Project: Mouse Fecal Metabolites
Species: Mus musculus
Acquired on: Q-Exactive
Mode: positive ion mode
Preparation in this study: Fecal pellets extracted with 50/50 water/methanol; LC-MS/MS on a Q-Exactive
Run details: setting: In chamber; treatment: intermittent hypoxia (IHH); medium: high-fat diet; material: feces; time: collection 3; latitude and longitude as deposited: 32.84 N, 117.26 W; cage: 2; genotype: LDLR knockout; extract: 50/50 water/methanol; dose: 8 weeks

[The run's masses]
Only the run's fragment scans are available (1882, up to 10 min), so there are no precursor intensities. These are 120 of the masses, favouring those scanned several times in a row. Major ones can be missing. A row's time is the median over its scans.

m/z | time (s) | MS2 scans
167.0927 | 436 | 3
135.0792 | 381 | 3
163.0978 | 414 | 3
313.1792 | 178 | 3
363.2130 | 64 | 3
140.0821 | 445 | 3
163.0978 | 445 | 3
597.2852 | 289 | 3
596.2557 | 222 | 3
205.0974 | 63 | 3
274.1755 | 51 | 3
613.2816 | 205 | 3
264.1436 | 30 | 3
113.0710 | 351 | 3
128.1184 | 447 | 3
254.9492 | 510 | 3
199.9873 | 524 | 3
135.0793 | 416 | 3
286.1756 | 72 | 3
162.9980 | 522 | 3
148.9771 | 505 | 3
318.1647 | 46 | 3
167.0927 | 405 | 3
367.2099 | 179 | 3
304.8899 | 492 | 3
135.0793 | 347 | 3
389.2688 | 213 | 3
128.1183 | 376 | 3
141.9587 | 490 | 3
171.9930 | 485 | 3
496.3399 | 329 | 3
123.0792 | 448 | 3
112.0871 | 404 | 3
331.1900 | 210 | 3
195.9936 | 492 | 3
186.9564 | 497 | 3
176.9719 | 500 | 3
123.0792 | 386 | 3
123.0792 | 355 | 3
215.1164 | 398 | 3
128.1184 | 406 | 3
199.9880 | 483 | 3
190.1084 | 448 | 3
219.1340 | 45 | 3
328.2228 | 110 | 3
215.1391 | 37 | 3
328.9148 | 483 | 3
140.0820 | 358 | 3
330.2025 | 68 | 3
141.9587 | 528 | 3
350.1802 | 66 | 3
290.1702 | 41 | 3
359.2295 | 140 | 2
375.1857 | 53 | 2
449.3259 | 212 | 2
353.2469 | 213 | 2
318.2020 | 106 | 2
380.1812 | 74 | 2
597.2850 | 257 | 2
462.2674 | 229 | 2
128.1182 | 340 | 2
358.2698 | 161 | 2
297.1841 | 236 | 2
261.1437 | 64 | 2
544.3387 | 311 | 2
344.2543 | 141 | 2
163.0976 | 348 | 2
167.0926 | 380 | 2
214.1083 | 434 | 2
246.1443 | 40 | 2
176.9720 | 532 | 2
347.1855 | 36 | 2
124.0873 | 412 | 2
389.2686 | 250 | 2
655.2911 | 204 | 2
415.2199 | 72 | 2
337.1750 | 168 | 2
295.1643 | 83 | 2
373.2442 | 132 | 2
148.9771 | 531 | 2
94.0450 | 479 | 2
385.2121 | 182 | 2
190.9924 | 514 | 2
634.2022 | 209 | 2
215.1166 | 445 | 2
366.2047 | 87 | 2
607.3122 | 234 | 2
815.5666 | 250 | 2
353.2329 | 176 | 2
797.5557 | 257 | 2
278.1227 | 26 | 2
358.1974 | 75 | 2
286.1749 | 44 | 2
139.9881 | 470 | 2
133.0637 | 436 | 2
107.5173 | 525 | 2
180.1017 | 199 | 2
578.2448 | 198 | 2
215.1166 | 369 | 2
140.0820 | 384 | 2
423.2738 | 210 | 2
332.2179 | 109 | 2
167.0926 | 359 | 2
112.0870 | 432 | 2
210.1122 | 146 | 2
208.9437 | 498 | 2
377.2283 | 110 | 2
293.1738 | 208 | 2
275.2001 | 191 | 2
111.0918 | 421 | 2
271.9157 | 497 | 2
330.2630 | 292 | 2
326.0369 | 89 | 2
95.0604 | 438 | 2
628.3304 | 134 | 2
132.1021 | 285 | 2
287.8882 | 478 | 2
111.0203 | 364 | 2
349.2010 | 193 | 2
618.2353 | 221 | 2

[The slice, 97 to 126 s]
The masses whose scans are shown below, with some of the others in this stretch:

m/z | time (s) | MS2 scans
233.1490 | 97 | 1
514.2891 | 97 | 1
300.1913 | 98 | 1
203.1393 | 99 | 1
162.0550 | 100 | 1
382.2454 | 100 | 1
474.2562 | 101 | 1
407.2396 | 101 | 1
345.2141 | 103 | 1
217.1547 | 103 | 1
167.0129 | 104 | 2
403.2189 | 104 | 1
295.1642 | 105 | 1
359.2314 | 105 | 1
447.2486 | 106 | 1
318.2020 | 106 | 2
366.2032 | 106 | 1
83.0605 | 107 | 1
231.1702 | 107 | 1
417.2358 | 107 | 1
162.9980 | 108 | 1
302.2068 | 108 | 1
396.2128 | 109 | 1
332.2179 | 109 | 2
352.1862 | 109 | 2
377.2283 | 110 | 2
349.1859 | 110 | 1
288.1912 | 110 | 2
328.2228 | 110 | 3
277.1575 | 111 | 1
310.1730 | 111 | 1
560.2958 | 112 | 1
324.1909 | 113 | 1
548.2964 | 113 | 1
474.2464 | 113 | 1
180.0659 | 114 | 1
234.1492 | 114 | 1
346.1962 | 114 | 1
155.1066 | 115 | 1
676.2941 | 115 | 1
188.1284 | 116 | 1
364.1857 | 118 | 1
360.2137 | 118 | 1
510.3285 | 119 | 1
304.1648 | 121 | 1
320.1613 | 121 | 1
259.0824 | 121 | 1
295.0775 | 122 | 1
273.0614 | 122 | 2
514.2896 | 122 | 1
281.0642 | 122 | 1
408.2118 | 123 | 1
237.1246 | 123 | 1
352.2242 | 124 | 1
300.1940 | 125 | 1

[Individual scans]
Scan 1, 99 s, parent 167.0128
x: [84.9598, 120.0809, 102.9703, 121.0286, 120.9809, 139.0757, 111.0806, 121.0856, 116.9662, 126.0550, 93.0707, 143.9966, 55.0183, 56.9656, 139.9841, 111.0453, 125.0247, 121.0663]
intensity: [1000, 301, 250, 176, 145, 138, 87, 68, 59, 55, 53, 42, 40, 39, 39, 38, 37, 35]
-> Reads as inorganic or metal-containing ion. This scan alone may not settle the call. Confidence 0.78.

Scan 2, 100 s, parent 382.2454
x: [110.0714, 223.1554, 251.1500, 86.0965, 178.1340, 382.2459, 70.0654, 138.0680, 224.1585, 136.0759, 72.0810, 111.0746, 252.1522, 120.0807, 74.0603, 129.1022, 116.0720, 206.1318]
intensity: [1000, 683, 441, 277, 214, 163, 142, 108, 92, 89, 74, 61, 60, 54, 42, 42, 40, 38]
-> [M+H]+ of C18H31N5O4; a weak lead is CCC(C)C(NC(=O)C(Cc1cnc[nH]1)NC(=O)C(N)CC(C)C)C(=O)O or something close to it. Confidence 0.52. Likely class: Polypeptides.
Peak assignments: 382.2459 C18H32N5O4+ (precursor); 251.1500 C12H19N4O2+; 223.1554 C11H19N4O+; 178.1340 C10H16N3+; 138.0680 C8H10O2+•; 136.0759 C8H10NO+; 129.1022 C6H13N2O+; 120.0807 C8H10N+; 110.0714 C5H8N3+; 86.0965 C5H12N+; 74.0603 C3H8NO+; 72.0810 C4H10N+; 70.0654 C4H8N+

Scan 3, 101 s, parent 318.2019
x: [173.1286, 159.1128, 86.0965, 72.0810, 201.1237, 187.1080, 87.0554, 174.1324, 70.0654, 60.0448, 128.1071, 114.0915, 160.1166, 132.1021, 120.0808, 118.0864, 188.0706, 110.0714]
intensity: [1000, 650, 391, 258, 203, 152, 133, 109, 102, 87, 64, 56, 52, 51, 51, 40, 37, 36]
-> Likely formula C14H27N3O5 ([M+H]+, ion C14H28N3O5+). Confidence 0.98.
Peak assignments: 201.1237 C9H17N2O3+; 187.1080 C8H15N2O3+; 173.1286 C8H17N2O2+; 159.1128 C7H15N2O2+; 132.1021 C6H14NO2+; 128.1071 C7H14NO+; 120.0808 C8H10N+; 118.0864 C5H12NO2+; 114.0915 C6H12NO+; 87.0554 C3H7N2O+; 86.0965 C5H12N+; 72.0810 C4H10N+; 70.0654 C4H8N+; 60.0448 C2H6NO+
Possible structures for C14H27N3O5 [M+H]+ (probability): Ser-Val-Ile, CCC(C)C(NC(=O)C(NC(=O)C(N)CO)C(C)C)C(=O)O: 0.20; Ser-Val-Leu, CC(C)CC(NC(=O)C(NC(=O)C(N)CO)C(C)C)C(=O)O: 0.15; Ser-Leu-Val, CC(C)CC(NC(=O)C(N)CO)C(=O)NC(C(=O)O)C(C)C: 0.07; none of these: 0.58

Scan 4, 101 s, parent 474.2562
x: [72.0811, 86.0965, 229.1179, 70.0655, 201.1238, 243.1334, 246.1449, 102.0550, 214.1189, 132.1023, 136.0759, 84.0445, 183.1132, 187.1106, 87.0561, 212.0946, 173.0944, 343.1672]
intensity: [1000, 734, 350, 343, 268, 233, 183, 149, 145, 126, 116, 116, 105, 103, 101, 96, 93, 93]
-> Likely formula C20H35N5O8 ([M+H]+, ion C20H36N5O8+). This scan alone may not settle the call. Confidence 0.90.
Peak assignments: 343.1672 C19H23N2O4+; 246.1449 C10H20N3O4+; 243.1334 C11H19N2O4+; 229.1179 C10H17N2O4+; 214.1189 C9H16N3O3+; 201.1238 C9H17N2O3+; 183.1132 C9H15N2O2+; 136.0759 C8H10NO+; 132.1023 C6H14NO2+; 102.0550 C4H8NO2+; 87.0561 C3H7N2O+; 86.0965 C5H12N+; 84.0445 C4H6NO+; 72.0811 C4H10N+; 70.0655 C4H8N+

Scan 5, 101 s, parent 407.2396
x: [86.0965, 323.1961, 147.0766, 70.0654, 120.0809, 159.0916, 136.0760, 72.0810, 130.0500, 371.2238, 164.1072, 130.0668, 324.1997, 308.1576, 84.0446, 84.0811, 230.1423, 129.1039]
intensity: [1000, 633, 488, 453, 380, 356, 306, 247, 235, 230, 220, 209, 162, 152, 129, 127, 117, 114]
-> Small ions: 159.0916 C10H11N2+, 130.0500 C5H8NO3+, 120.0809 C8H10N+, 86.0965 C5H12N+, 84.0811 C5H10N+, 84.0446 C4H6NO+, 72.0810 C4H10N+, 70.0654 C4H8N+. Often a marker: 159.0916 (tryptophan immonium), 120.0809 (phenylalanine immonium), 86.0965 (leucine or isoleucine immonium); isomers are possible. Candidate ion formulas, none certain: C18H35N2O8+ 0.08. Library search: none.

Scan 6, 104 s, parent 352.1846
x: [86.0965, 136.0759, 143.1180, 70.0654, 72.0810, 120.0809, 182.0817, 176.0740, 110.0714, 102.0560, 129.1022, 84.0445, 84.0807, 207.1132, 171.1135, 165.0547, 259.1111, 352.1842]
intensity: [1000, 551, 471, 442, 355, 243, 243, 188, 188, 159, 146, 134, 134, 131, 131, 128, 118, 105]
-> Likely formula C17H25N3O5 ([M+H]+, ion C17H26N3O5+). Confidence 0.96.
Peak assignments: 352.1842 C17H26N3O5+ (precursor); 207.1132 C11H15N2O2+; 182.0817 C9H12NO3+; 171.1135 C8H15N2O2+; 165.0547 C9H9O3+; 143.1180 C7H15N2O+; 136.0759 C8H10NO+; 129.1022 C6H13N2O+; 120.0809 C8H10N+; 110.0714 C5H8N3+; 102.0560 C4H8NO2+; 86.0965 C5H12N+; 84.0807 C5H10N+; 84.0445 C4H6NO+; 72.0810 C4H10N+; 70.0654 C4H8N+
Possible structures for C17H25N3O5 [M+H]+ (probability): Gly-Leu-Tyr, CC(C)CC(NC(=O)CN)C(=O)NC(Cc1ccc(O)cc1)C(=O)O: 0.07; Gly-Ile-Tyr, CCC(C)C(NC(=O)CN)C(=O)NC(Cc1ccc(O)cc1)C(=O)O: 0.06; Ile-Gly-Tyr, CCC(C)C(N)C(=O)NCC(=O)NC(Cc1ccc(O)cc1)C(=O)O: 0.06; Leu-Gly-Tyr, CC(C)CC(N)C(=O)NCC(=O)NC(Cc1ccc(O)cc1)C(=O)O: 0.05; none of these: 0.76

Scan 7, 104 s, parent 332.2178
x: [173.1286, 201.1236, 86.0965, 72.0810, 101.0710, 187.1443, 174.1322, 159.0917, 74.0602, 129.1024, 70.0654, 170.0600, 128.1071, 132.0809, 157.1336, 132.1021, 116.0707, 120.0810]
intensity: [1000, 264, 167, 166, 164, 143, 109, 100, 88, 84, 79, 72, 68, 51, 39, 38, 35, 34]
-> Likely formula C15H29N3O5 ([M+H]+, ion C15H30N3O5+). Confidence 0.95.
Peak assignments: 201.1236 C9H17N2O3+; 187.1443 C9H19N2O2+; 173.1286 C8H17N2O2+; 170.0600 C11H8NO+; 159.0917 C10H11N2+; 132.0809 C9H10N+; 129.1024 C6H13N2O+; 128.1071 C7H14NO+; 101.0710 C4H9N2O+; 86.0965 C5H12N+; 74.0602 C3H8NO+; 72.0810 C4H10N+; 70.0654 C4H8N+
Possible structures for C15H29N3O5 [M+H]+ (probability): Thr-Val-Leu, CC(C)CC(NC(=O)C(NC(=O)C(N)C(C)O)C(C)C)C(=O)O: 0.20; Thr-Val-Ile, CCC(C)C(NC(=O)C(NC(=O)C(N)C(C)O)C(C)C)C(=O)O: 0.14; none of these: 0.66

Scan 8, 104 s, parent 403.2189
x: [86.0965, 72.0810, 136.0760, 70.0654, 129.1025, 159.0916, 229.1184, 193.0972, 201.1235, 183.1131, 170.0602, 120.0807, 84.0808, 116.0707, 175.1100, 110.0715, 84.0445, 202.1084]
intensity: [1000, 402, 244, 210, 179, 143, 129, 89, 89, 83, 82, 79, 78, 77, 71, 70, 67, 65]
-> Likely formula C17H30N4O7 ([M+H]+, ion C17H31N4O7+). This scan alone may not settle the call. Confidence 0.75.
Peak assignments: 229.1184 C10H17N2O4+; 202.1084 C9H16NO4+; 201.1235 C9H17N2O3+; 193.0972 C10H13N2O2+; 183.1131 C9H15N2O2+; 170.0602 C11H8NO+; 159.0916 C10H11N2+; 136.0760 C8H10NO+; 129.1025 C6H13N2O+; 120.0807 C8H10N+; 116.0707 C5H10NO2+; 110.0715 C5H8N3+; 86.0965 C5H12N+; 84.0808 C5H10N+; 84.0445 C4H6NO+; 72.0810 C4H10N+; 70.0654 C4H8N+

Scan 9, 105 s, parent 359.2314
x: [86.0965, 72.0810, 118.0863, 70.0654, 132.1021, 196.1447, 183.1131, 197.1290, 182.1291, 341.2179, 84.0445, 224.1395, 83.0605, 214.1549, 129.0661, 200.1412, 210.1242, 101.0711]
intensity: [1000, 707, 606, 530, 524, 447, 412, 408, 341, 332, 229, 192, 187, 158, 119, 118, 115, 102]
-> [M+H]+ of C16H30N4O5; a weak lead is Gln-Val-Leu, CC(C)CC(NC(=O)C(NC(=O)C(N)CCC(N)=O)C(C)C)C(=O)O or something close to it. Confidence 0.51.
Peak assignments: 341.2179 C16H29N4O4+; 224.1395 C11H18N3O2+; 214.1549 C10H20N3O2+; 210.1242 C10H16N3O2+; 197.1290 C10H17N2O2+; 196.1447 C10H18N3O+; 183.1131 C9H15N2O2+; 182.1291 C9H16N3O+; 132.1021 C6H14NO2+; 129.0661 C5H9N2O2+; 118.0863 C5H12NO2+; 101.0711 C4H9N2O+; 86.0965 C5H12N+; 84.0445 C4H6NO+; 83.0605 C4H7N2+; 72.0810 C4H10N+; 70.0654 C4H8N+
Possible structures for C16H30N4O5 [M+H]+ (probability): Gln-Val-Leu, CC(C)CC(NC(=O)C(NC(=O)C(N)CCC(N)=O)C(C)C)C(=O)O: 0.17; Gln-Val-Ile, CCC(C)C(NC(=O)C(NC(=O)C(N)CCC(N)=O)C(C)C)C(=O)O: 0.10; Gln-Leu-Val, CC(C)CC(NC(=O)C(N)CCC(N)=O)C(=O)NC(C(=O)O)C(C)C: 0.05; none of these: 0.68

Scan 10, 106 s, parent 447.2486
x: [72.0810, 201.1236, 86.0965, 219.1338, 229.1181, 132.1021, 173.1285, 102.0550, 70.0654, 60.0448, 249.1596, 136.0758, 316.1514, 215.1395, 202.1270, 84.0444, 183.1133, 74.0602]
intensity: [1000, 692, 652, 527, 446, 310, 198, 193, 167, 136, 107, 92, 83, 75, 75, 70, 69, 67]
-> Tentative composition C19H35N4O8+. Confidence 0.63.
Peak assignments: 316.1514 C13H22N3O6+; 249.1596 C14H21N2O2+; 229.1181 C10H17N2O4+; 219.1338 C9H19N2O4+; 215.1395 C10H19N2O3+; 201.1236 C9H17N2O3+; 183.1133 C9H15N2O2+; 173.1285 C8H17N2O2+; 136.0758 C8H10NO+; 132.1021 C6H14NO2+; 102.0550 C4H8NO2+; 86.0965 C5H12N+; 84.0444 C4H6NO+; 74.0602 C3H8NO+; 72.0810 C4H10N+; 70.0654 C4H8N+; 60.0448 C2H6NO+

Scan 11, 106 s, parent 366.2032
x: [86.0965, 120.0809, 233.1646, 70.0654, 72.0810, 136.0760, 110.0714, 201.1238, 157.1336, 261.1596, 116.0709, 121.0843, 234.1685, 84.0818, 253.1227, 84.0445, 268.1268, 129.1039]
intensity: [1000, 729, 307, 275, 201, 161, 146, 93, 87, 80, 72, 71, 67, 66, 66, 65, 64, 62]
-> [M+H]+ of C18H27N3O5; a weak lead is Ser-Leu-Phe, CC(C)CC(NC(=O)C(N)CO)C(=O)NC(Cc1ccccc1)C(=O)O or something close to it. Confidence 0.52.
Peak assignments: 261.1596 C15H21N2O2+; 253.1227 C17H17O2+; 233.1646 C14H21N2O+; 201.1238 C9H17N2O3+; 157.1336 C8H17N2O+; 136.0760 C8H10NO+; 120.0809 C8H10N+; 116.0709 C5H10NO2+; 110.0714 C5H8N3+; 86.0965 C5H12N+; 84.0818 C5H10N+; 84.0445 C4H6NO+; 72.0810 C4H10N+; 70.0654 C4H8N+

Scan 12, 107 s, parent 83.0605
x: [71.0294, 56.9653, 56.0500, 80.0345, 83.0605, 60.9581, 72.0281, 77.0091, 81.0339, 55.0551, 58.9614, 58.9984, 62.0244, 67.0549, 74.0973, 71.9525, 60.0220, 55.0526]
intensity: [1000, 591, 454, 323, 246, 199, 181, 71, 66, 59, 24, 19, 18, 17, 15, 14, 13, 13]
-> Tentative composition C4H7N2+. This spectrum alone may not be enough to confirm it. Some main peaks are unassigned, so the spectrum may be mixed.

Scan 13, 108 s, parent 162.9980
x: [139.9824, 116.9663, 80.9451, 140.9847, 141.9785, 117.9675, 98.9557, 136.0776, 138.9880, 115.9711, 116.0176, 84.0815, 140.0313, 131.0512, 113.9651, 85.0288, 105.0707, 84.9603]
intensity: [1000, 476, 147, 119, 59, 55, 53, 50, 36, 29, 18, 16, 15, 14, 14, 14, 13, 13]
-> Reads as inorganic or metal-containing ion. Confidence 0.80.

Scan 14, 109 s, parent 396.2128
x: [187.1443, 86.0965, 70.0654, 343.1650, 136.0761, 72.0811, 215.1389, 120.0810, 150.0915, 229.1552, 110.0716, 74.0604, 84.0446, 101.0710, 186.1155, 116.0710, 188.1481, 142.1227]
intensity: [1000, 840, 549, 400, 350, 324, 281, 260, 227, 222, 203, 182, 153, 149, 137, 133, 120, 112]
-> Likely formula C19H29N3O6 ([M+H]+, ion C19H30N3O6+). Confidence 0.96.
Peak assignments: 343.1650 C19H23N2O4+; 229.1552 C11H21N2O3+; 215.1389 C10H19N2O3+; 187.1443 C9H19N2O2+; 186.1155 C12H14N2+•; 150.0915 C9H12NO+; 142.1227 C8H16NO+; 136.0761 C8H10NO+; 120.0810 C8H10N+; 116.0710 C5H10NO2+; 110.0716 C5H8N3+; 101.0710 C4H9N2O+; 86.0965 C5H12N+; 84.0446 C4H6NO+; 74.0604 C3H8NO+; 72.0811 C4H10N+; 70.0654 C4H8N+
Possible structures for C19H29N3O6 [M+H]+ (probability): Leu-Thr-Tyr, CC(C)CC(N)C(=O)NC(C(=O)NC(Cc1ccc(O)cc1)C(=O)O)C(C)O: 0.08; Thr-Leu-Tyr, CC(C)CC(NC(=O)C(N)C(C)O)C(=O)NC(Cc1ccc(O)cc1)C(=O)O: 0.03; none of these: 0.89

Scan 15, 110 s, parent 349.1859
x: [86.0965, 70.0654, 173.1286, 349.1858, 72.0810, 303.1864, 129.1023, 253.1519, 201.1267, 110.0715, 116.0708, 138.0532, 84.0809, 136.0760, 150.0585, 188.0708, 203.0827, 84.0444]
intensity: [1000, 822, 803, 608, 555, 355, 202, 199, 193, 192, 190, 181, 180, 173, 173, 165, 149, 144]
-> Tentative composition C17H25N4O4+. This ion alone may not settle the call. Confidence 0.78.
Peak assignments: 349.1858 C17H25N4O4+ (precursor); 203.0827 C11H11N2O2+; 201.1267 C14H17O+; 188.0708 C11H10NO2+; 173.1286 C8H17N2O2+; 138.0532 C5H6N4O+•; 136.0760 C8H10NO+; 129.1023 C6H13N2O+; 116.0708 C5H10NO2+; 110.0715 C5H8N3+; 86.0965 C5H12N+; 84.0809 C5H10N+; 84.0444 C4H6NO+; 72.0810 C4H10N+; 70.0654 C4H8N+

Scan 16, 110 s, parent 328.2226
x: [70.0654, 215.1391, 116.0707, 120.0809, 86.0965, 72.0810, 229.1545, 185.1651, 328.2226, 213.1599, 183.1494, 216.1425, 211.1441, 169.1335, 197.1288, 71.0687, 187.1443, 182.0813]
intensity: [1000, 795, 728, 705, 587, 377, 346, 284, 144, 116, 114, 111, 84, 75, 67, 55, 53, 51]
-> Likely formula C16H29N3O4 ([M+H]+, ion C16H30N3O4+). Confidence 1.00.
Peak assignments: 328.2226 C16H30N3O4+ (precursor); 229.1545 C11H21N2O3+; 215.1391 C10H19N2O3+; 213.1599 C11H21N2O2+; 211.1441 C11H19N2O2+; 197.1288 C10H17N2O2+; 187.1443 C9H19N2O2+; 185.1651 C10H21N2O+; 183.1494 C10H19N2O+; 182.0813 C9H12NO3+; 169.1335 C9H17N2O+; 120.0809 C8H10N+; 116.0707 C5H10NO2+; 86.0965 C5H12N+; 72.0810 C4H10N+; 70.0654 C4H8N+
Possible structures for C16H29N3O4 [M+H]+ (probability): Ile-Val-Pro, CCC(C)C(N)C(=O)NC(C(=O)N1CCCC1C(=O)O)C(C)C: 0.09; Ile-Pro-Val, CCC(C)C(N)C(=O)N1CCCC1C(=O)NC(C(=O)O)C(C)C: 0.07; Val-Ile-Pro, CCC(C)C(NC(=O)C(N)C(C)C)C(=O)N1CCCC1C(=O)O: 0.03; none of these: 0.81

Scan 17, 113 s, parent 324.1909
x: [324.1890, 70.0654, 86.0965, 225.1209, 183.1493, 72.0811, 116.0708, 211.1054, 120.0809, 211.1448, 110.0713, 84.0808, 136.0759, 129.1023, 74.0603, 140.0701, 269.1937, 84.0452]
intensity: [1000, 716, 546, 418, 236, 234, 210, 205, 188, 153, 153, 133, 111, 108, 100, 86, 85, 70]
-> Likely formula C14H27N3O4 ([M+Na]+, ion C14H27N3NaO4+). Confidence 0.77.
Peak assignments: 324.1890 C14H27N3NaO4+ (precursor); 225.1209 C9H18N2NaO3+; 211.1448 C11H19N2O2+; 211.1054 C8H16N2NaO3+; 183.1493 C10H19N2O+; 140.0701 C7H10NO2+; 136.0759 C8H10NO+; 129.1023 C6H13N2O+; 120.0809 C8H10N+; 116.0708 C5H10NO2+; 110.0713 C5H8N3+; 86.0965 C5H12N+; 84.0808 C5H10N+; 84.0452 C4H6NO+; 74.0603 C3H8NO+; 72.0811 C4H10N+; 70.0654 C4H8N+

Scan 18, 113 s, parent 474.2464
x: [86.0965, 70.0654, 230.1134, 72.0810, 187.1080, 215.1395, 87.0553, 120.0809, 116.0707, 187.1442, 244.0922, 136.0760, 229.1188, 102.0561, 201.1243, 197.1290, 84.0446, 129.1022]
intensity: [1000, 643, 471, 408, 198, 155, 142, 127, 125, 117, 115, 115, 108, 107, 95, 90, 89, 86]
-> Small ions: 120.0809 C8H10N+, 116.0707 C5H10NO2+, 102.0561 C4H8NO2+, 87.0553 C3H7N2O+, 86.0965 C5H12N+, 84.0446 C4H6NO+, 72.0810 C4H10N+, 70.0654 C4H8N+. Often a marker: 86.0965 (leucine or isoleucine immonium), 70.0654 (proline immonium); isomers are possible. Formula: undetermined. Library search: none.

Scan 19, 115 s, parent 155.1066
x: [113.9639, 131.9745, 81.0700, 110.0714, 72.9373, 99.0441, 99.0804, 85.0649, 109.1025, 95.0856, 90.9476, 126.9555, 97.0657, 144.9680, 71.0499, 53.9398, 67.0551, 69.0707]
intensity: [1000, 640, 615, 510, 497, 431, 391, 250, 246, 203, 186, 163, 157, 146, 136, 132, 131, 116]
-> Mass differences fit C4H8 to 99.0441, C2H4O2 to 95.0856. Small ions: 97.0657 C6H9O+, 95.0856 C7H11+, 81.0700 C6H9+, 71.0499 C4H7O+, 69.0707 C5H9+, 67.0551 C5H7+. Formula: undetermined. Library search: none.

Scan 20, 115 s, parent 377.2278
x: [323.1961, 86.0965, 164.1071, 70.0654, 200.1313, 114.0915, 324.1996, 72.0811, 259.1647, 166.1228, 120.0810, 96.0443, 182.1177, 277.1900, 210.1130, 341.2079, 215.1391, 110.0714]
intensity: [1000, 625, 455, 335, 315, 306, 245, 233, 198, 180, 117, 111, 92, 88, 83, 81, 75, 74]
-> Likely formula C17H32N2O7 ([M+H]+, ion C17H33N2O7+). Confidence 0.88.
Peak assignments: 341.2079 C17H29N2O5+; 323.1961 C17H27N2O4+; 277.1900 C16H25N2O2+; 259.1647 C12H23N2O4+; 215.1391 C10H19N2O3+; 200.1313 C13H16N2+•; 182.1177 C10H16NO2+; 166.1228 C10H16NO+; 164.1071 C10H14NO+; 120.0810 C8H10N+; 114.0915 C6H12NO+; 96.0443 C5H6NO+; 86.0965 C5H12N+; 72.0811 C4H10N+; 70.0654 C4H8N+

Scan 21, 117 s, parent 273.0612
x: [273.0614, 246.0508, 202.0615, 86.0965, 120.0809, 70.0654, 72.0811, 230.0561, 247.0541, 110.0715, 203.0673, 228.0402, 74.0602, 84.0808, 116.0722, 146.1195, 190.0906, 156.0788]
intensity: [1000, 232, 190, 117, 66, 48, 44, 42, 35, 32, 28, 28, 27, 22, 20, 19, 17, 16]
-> Likely formula C12H8N4O4 ([M+H]+, ion C12H9N4O4+). Confidence 0.85. Likely class: Pteridines and derivatives.
Peak assignments: 273.0614 C12H9N4O4+ (precursor); 246.0508 C11H8N3O4+; 230.0561 C11H8N3O3+; 228.0402 C11H6N3O3+; 202.0615 C10H8N3O2+
Possible structures for C12H8N4O4 [M+H]+ (probability): 5-methyl-[1,3]benzodioxolo[5,6-g]pteridine-7,9-dione, Cn1c2nc(=O)[nH]c(=O)c-2nc2cc3c(cc21)OCO3: 0.10; 7-methyl-2,4-dioxo-1H-benzo[g]pteridine-8-carboxylic acid, Cc1cc2nc3c(=O)[nH]c(=O)[nH]c3nc2cc1C(=O)O: 0.08; 8-methyl-2,4-dioxo-1H-benzo[g]pteridine-7-carboxylic acid, Cc1cc2nc3[nH]c(=O)[nH]c(=O)c3nc2cc1C(=O)O: 0.07; none of these: 0.75

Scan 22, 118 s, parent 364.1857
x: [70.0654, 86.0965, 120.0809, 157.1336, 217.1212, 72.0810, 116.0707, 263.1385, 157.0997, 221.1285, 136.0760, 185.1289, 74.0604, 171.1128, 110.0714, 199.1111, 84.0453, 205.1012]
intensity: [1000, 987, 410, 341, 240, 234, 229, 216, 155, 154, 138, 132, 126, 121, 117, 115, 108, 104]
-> [M+H]+ of C18H25N3O5; a weak lead is Thr-Pro-Phe, CC(O)C(N)C(=O)N1CCCC1C(=O)NC(Cc1ccccc1)C(=O)O or something close to it. This scan alone may not settle the call. Confidence 0.67.
Peak assignments: 263.1385 C14H19N2O3+; 221.1285 C12H17N2O2+; 205.1012 C16H13+; 199.1111 C14H15O+; 185.1289 C9H17N2O2+; 171.1128 C8H15N2O2+; 157.1336 C8H17N2O+; 136.0760 C8H10NO+; 120.0809 C8H10N+; 116.0707 C5H10NO2+; 110.0714 C5H8N3+; 86.0965 C5H12N+; 84.0453 C4H6NO+; 74.0604 C3H8NO+; 72.0810 C4H10N+; 70.0654 C4H8N+

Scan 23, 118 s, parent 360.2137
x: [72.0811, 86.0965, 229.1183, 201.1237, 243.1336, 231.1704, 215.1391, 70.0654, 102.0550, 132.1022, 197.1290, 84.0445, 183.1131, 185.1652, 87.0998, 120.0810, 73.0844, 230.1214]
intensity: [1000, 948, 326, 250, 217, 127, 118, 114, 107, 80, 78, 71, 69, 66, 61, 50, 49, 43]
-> Likely formula C16H29N3O6 ([M+H]+, ion C16H30N3O6+). Confidence 1.00.
Peak assignments: 243.1336 C11H19N2O4+; 231.1704 C11H23N2O3+; 229.1183 C10H17N2O4+; 215.1391 C10H19N2O3+; 201.1237 C9H17N2O3+; 197.1290 C10H17N2O2+; 185.1652 C10H21N2O+; 183.1131 C9H15N2O2+; 132.1022 C6H14NO2+; 120.0810 C8H10N+; 102.0550 C4H8NO2+; 86.0965 C5H12N+; 84.0445 C4H6NO+; 72.0811 C4H10N+; 70.0654 C4H8N+
Possible structures for C16H29N3O6 [M+H]+ (probability): Val-Glu-Ile, CCC(C)C(NC(=O)C(CCC(=O)O)NC(=O)C(N)C(C)C)C(=O)O: 0.07; Glu-Val-Ile, CCC(C)C(NC(=O)C(NC(=O)C(N)CCC(=O)O)C(C)C)C(=O)O: 0.03; none of these: 0.90

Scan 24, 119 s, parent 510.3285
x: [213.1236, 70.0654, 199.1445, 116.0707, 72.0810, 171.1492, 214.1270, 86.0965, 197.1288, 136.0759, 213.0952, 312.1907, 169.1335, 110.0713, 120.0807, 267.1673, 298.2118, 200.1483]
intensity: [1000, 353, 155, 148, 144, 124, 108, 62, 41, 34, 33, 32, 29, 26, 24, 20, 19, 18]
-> [M+H]+ of C25H43N5O6; a weak lead is CC(C)C(N)C(=O)NC(C(=O)NC(C(=O)N1CCCC1C(=O)N1CCCC1C(=O)O)C(C)C)C(C)C or something close to it. Confidence 0.66.
Peak assignments: 213.1236 C10H17N2O3+; 199.1445 C10H19N2O2+; 197.1288 C10H17N2O2+; 171.1492 C9H19N2O+; 116.0707 C5H10NO2+; 86.0965 C5H12N+; 72.0810 C4H10N+; 70.0654 C4H8N+

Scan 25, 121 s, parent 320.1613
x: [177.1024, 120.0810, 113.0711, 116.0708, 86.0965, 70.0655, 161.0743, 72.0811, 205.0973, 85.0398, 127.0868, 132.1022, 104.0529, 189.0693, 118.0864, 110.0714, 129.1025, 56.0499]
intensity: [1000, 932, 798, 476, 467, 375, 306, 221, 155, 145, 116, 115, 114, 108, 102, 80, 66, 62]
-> Tentative composition C13H26N3O4S+. Confidence 0.76.
Peak assignments: 205.0973 C11H13N2O2+; 189.0693 C7H13N2O2S+; 177.1024 C10H13N2O+; 161.0743 C6H13N2OS+; 132.1022 C6H14NO2+; 129.1025 C6H13N2O+; 127.0868 C6H11N2O+; 120.0810 C8H10N+; 118.0864 C5H12NO2+; 116.0708 C5H10NO2+; 113.0711 C5H9N2O+; 110.0714 C5H8N3+; 104.0529 C4H10NS+; 86.0965 C5H12N+; 85.0398 C3H5N2O+; 72.0811 C4H10N+; 70.0655 C4H8N+; 56.0499 C3H6N+
Possible structures for C13H25N3O4S [M+H]+ (probability): Gly-Met-Ile, CCC(C)C(NC(=O)C(CCSC)NC(=O)CN)C(=O)O: 0.12; none of these: 0.88

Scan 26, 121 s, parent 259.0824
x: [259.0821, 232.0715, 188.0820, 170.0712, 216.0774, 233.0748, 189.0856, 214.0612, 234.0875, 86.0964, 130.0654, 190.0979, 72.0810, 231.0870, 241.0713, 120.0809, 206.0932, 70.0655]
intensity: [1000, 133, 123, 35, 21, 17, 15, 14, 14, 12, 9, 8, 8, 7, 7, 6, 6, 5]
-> Likely formula C12H10N4O3 ([M+H]+, ion C12H11N4O3+). Confidence 0.85. Likely class: Pteridines and derivatives.
Peak assignments: 259.0821 C12H11N4O3+ (precursor); 241.0713 C12H9N4O2+; 232.0715 C11H10N3O3+; 231.0870 C11H11N4O2+; 216.0774 C11H10N3O2+; 214.0612 C11H8N3O2+; 188.0820 C10H10N3O+; 170.0712 C10H8N3+; 130.0654 C9H8N+
Possible structures for C12H10N4O3 [M+H]+ (probability): 11-hydroxylumichrome, Cc1cc2nc3[nH]c(=O)[nH]c(=O)c3nc2cc1CO: 0.17; 8-methoxy-7-methyl-1H-benzo[g]pteridine-2,4-dione, COc1cc2nc3[nH]c(=O)[nH]c(=O)c3nc2cc1C: 0.04; 8-(hydroxymethyl)-7-methyl-1H-benzo[g]pteridine-2,4-dione, Cc1cc2nc3c(=O)[nH]c(=O)nc-3[nH]c2cc1CO (in silico): 0.03; none of these: 0.76

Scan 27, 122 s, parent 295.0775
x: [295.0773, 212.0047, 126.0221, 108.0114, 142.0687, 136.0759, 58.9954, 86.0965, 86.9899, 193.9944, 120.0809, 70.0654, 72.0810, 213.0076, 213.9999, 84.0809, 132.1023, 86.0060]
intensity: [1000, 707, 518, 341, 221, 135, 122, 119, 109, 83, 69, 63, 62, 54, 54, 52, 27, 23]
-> Likely formula C10H18N2O4S2 ([M+H]+, ion C10H19N2O4S2+). Confidence 0.81. Likely class: Carboxylic acids and derivatives.
Peak assignments: 295.0773 C10H19N2O4S2+ (precursor); 213.9999 C8H8NO2S2+; 212.0047 C5H10NO4S2+; 193.9944 C5H8NO3S2+; 142.0687 C7H12NS+; 136.0759 C8H10NO+; 126.0221 C2H8NO3S+; 120.0809 C8H10N+; 108.0114 C2H6NO2S+; 86.9899 C3H3OS+; 86.0965 C5H12N+; 84.0809 C5H10N+; 72.0810 C4H10N+; 70.0654 C4H8N+; 58.9954 C2H3S+
Possible structures for C10H18N2O4S2 [M+H]+ (probability): CCC(C)C1=NC(C(=O)NCCS(=O)(=O)O)CS1: 0.48; none of these: 0.52

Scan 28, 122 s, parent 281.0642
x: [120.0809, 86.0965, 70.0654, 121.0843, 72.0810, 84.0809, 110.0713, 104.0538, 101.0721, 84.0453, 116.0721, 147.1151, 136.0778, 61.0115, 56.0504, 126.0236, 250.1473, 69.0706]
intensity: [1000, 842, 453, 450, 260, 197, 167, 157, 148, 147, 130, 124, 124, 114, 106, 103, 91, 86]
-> Comes out with scan 26, and together they fit one molecule, C12H10N4O3, as [M+H]+ there and [M+Na]+ here. That would make the ion C12H10N4NaO3+.

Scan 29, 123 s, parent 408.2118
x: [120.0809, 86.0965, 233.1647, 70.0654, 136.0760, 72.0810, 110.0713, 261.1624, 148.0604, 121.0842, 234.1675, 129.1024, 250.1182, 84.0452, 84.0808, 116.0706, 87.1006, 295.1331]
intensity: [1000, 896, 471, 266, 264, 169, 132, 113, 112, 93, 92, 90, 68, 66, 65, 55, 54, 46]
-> Likely formula C20H29N3O6 ([M+H]+, ion C20H30N3O6+). Confidence 1.00. Likely class: Polypeptides.
Peak assignments: 295.1331 C19H19O3+; 250.1182 C12H16N3O3+; 233.1647 C14H21N2O+; 148.0604 C5H10NO4+; 136.0760 C8H10NO+; 129.1024 C6H13N2O+; 120.0809 C8H10N+; 116.0706 C5H10NO2+; 110.0713 C5H8N3+; 86.0965 C5H12N+; 84.0808 C5H10N+; 84.0452 C4H6NO+; 72.0810 C4H10N+; 70.0654 C4H8N+
Possible structures for C20H29N3O6 [M+H]+ (probability): Ile-Phe-Glu, CCC(C)C(N)C(=O)NC(Cc1ccccc1)C(=O)NC(CCC(=O)O)C(=O)O: 0.17; Leu-Phe-Glu, CC(C)CC(N)C(=O)NC(Cc1ccccc1)C(=O)NC(CCC(=O)O)C(=O)O: 0.12; none of these: 0.71

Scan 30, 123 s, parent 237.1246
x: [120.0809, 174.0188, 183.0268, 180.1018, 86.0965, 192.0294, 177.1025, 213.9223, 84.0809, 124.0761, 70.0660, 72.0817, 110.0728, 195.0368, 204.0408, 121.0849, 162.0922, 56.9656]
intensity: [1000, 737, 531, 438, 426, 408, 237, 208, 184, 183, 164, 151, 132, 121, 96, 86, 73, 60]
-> Tentative composition C12H17N2O3+. Confidence 0.53. Likely class: Carboxylic acids and derivatives.
Peak assignments: 180.1018 C10H14NO2+; 177.1025 C10H13N2O+; 162.0922 C10H12NO+; 124.0761 C7H10NO+; 120.0809 C8H10N+; 86.0965 C5H12N+; 84.0809 C5H10N+; 72.0817 C4H10N+; 70.0660 C4H8N+

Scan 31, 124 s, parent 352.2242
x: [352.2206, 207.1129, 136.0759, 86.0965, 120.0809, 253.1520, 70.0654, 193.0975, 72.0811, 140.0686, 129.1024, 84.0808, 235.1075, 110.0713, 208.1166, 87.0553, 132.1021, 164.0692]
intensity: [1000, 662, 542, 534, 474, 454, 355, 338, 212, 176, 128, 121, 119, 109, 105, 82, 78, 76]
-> Small ions: 120.0809 C8H10N+, 87.0553 C3H7N2O+, 86.0965 C5H12N+, 84.0808 C5H10N+, 72.0811 C4H10N+, 70.0654 C4H8N+. Often a marker: 120.0809 (phenylalanine immonium), 86.0965 (leucine or isoleucine immonium), 84.0808 (lysine or pipecolate immonium); isomers are possible. Formula: undetermined. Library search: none.

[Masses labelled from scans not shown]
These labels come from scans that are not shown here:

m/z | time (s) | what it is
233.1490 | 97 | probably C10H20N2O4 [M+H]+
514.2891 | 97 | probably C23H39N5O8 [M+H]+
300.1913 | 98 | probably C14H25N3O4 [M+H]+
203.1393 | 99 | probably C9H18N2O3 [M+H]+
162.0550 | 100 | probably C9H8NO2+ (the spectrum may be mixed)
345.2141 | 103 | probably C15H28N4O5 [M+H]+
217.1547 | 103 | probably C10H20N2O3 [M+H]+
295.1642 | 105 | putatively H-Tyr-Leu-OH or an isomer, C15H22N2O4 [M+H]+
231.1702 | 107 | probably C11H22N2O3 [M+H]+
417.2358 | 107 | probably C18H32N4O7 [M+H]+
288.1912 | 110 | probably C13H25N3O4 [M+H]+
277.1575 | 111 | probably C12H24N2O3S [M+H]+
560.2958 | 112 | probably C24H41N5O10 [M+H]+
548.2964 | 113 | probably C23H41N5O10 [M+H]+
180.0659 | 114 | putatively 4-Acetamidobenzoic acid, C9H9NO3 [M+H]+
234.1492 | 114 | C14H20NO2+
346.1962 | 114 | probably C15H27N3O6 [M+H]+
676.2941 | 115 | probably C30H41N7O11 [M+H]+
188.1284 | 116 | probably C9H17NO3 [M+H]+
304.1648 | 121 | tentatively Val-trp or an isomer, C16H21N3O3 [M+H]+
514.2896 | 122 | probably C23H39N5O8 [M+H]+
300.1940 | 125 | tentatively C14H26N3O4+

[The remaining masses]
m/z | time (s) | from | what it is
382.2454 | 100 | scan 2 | tentatively CCC(C)C(NC(=O)C(Cc1cnc[nH]1)NC(=O)C(N)CC(C)C)C(=O)O or an isomer, C18H31N5O4 [M+H]+
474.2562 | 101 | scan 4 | probably C20H35N5O8 [M+H]+
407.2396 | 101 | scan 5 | unlabelled
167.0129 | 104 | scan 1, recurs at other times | probably an inorganic or metal-containing ion (perhaps background, or a peak's tail)
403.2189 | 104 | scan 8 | probably C17H30N4O7 [M+H]+
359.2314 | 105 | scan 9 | tentatively Gln-Val-Leu or an isomer, C16H30N4O5 [M+H]+
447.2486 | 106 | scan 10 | tentatively C19H35N4O8+
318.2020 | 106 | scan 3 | probably C14H27N3O5 [M+H]+
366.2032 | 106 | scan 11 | tentatively Ser-Leu-Phe or an isomer, C18H27N3O5 [M+H]+
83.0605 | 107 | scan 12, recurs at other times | tentatively C4H7N2+ (the spectrum may be mixed) (perhaps background, or a peak's tail)
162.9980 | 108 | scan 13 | probably an inorganic or metal-containing ion
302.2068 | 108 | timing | probably [M+H]+ of the molecule that gives 324.1909 (C14H27N3O4)
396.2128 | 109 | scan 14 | probably C19H29N3O6 [M+H]+
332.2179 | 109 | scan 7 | probably C15H29N3O5 [M+H]+
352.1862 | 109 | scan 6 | probably C17H25N3O5 [M+H]+
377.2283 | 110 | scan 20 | probably C17H32N2O7 [M+H]+
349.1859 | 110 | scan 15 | tentatively C17H25N4O4+
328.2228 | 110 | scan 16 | probably C16H29N3O4 [M+H]+
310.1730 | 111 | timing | probably [M+Na]+ of the molecule that gives 288.1912 (C13H25N3O4)
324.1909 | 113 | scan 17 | probably C14H27N3O4 [M+Na]+
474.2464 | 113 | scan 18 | unlabelled
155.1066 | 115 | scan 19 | unlabelled
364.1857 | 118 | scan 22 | tentatively Thr-Pro-Phe or an isomer, C18H25N3O5 [M+H]+
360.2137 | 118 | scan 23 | probably C16H29N3O6 [M+H]+
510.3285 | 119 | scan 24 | tentatively CC(C)C(N)C(=O)NC(C(=O)NC(C(=O)N1CCCC1C(=O)N1CCCC1C(=O)O)C(C)C)C(C)C or an isomer, C25H43N5O6 [M+H]+
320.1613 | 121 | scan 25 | tentatively C13H26N3O4S+
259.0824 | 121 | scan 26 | probably C12H10N4O3 [M+H]+
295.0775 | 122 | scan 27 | probably C10H18N2O4S2 [M+H]+
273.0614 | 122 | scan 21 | probably C12H8N4O4 [M+H]+
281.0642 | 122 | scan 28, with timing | probably [M+Na]+ of the molecule that gives 259.0824 (C12H10N4O3)
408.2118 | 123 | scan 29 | probably C20H29N3O6 [M+H]+
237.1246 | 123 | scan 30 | tentatively C12H17N2O3+
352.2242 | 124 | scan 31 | unlabelled

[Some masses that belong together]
- At 110 s, 2 masses probably come from one molecule, C13H25N3O4: 288.1912 [M+H]+ and 310.1730 [M+Na]+.
- At 113 s, 2 masses probably come from one molecule, C14H27N3O4: 324.1909 [M+Na]+ and 302.2068 [M+H]+.
- At 121 s, 2 masses probably come from one molecule, C12H10N4O3: 259.0824 [M+H]+ and 281.0642 [M+Na]+.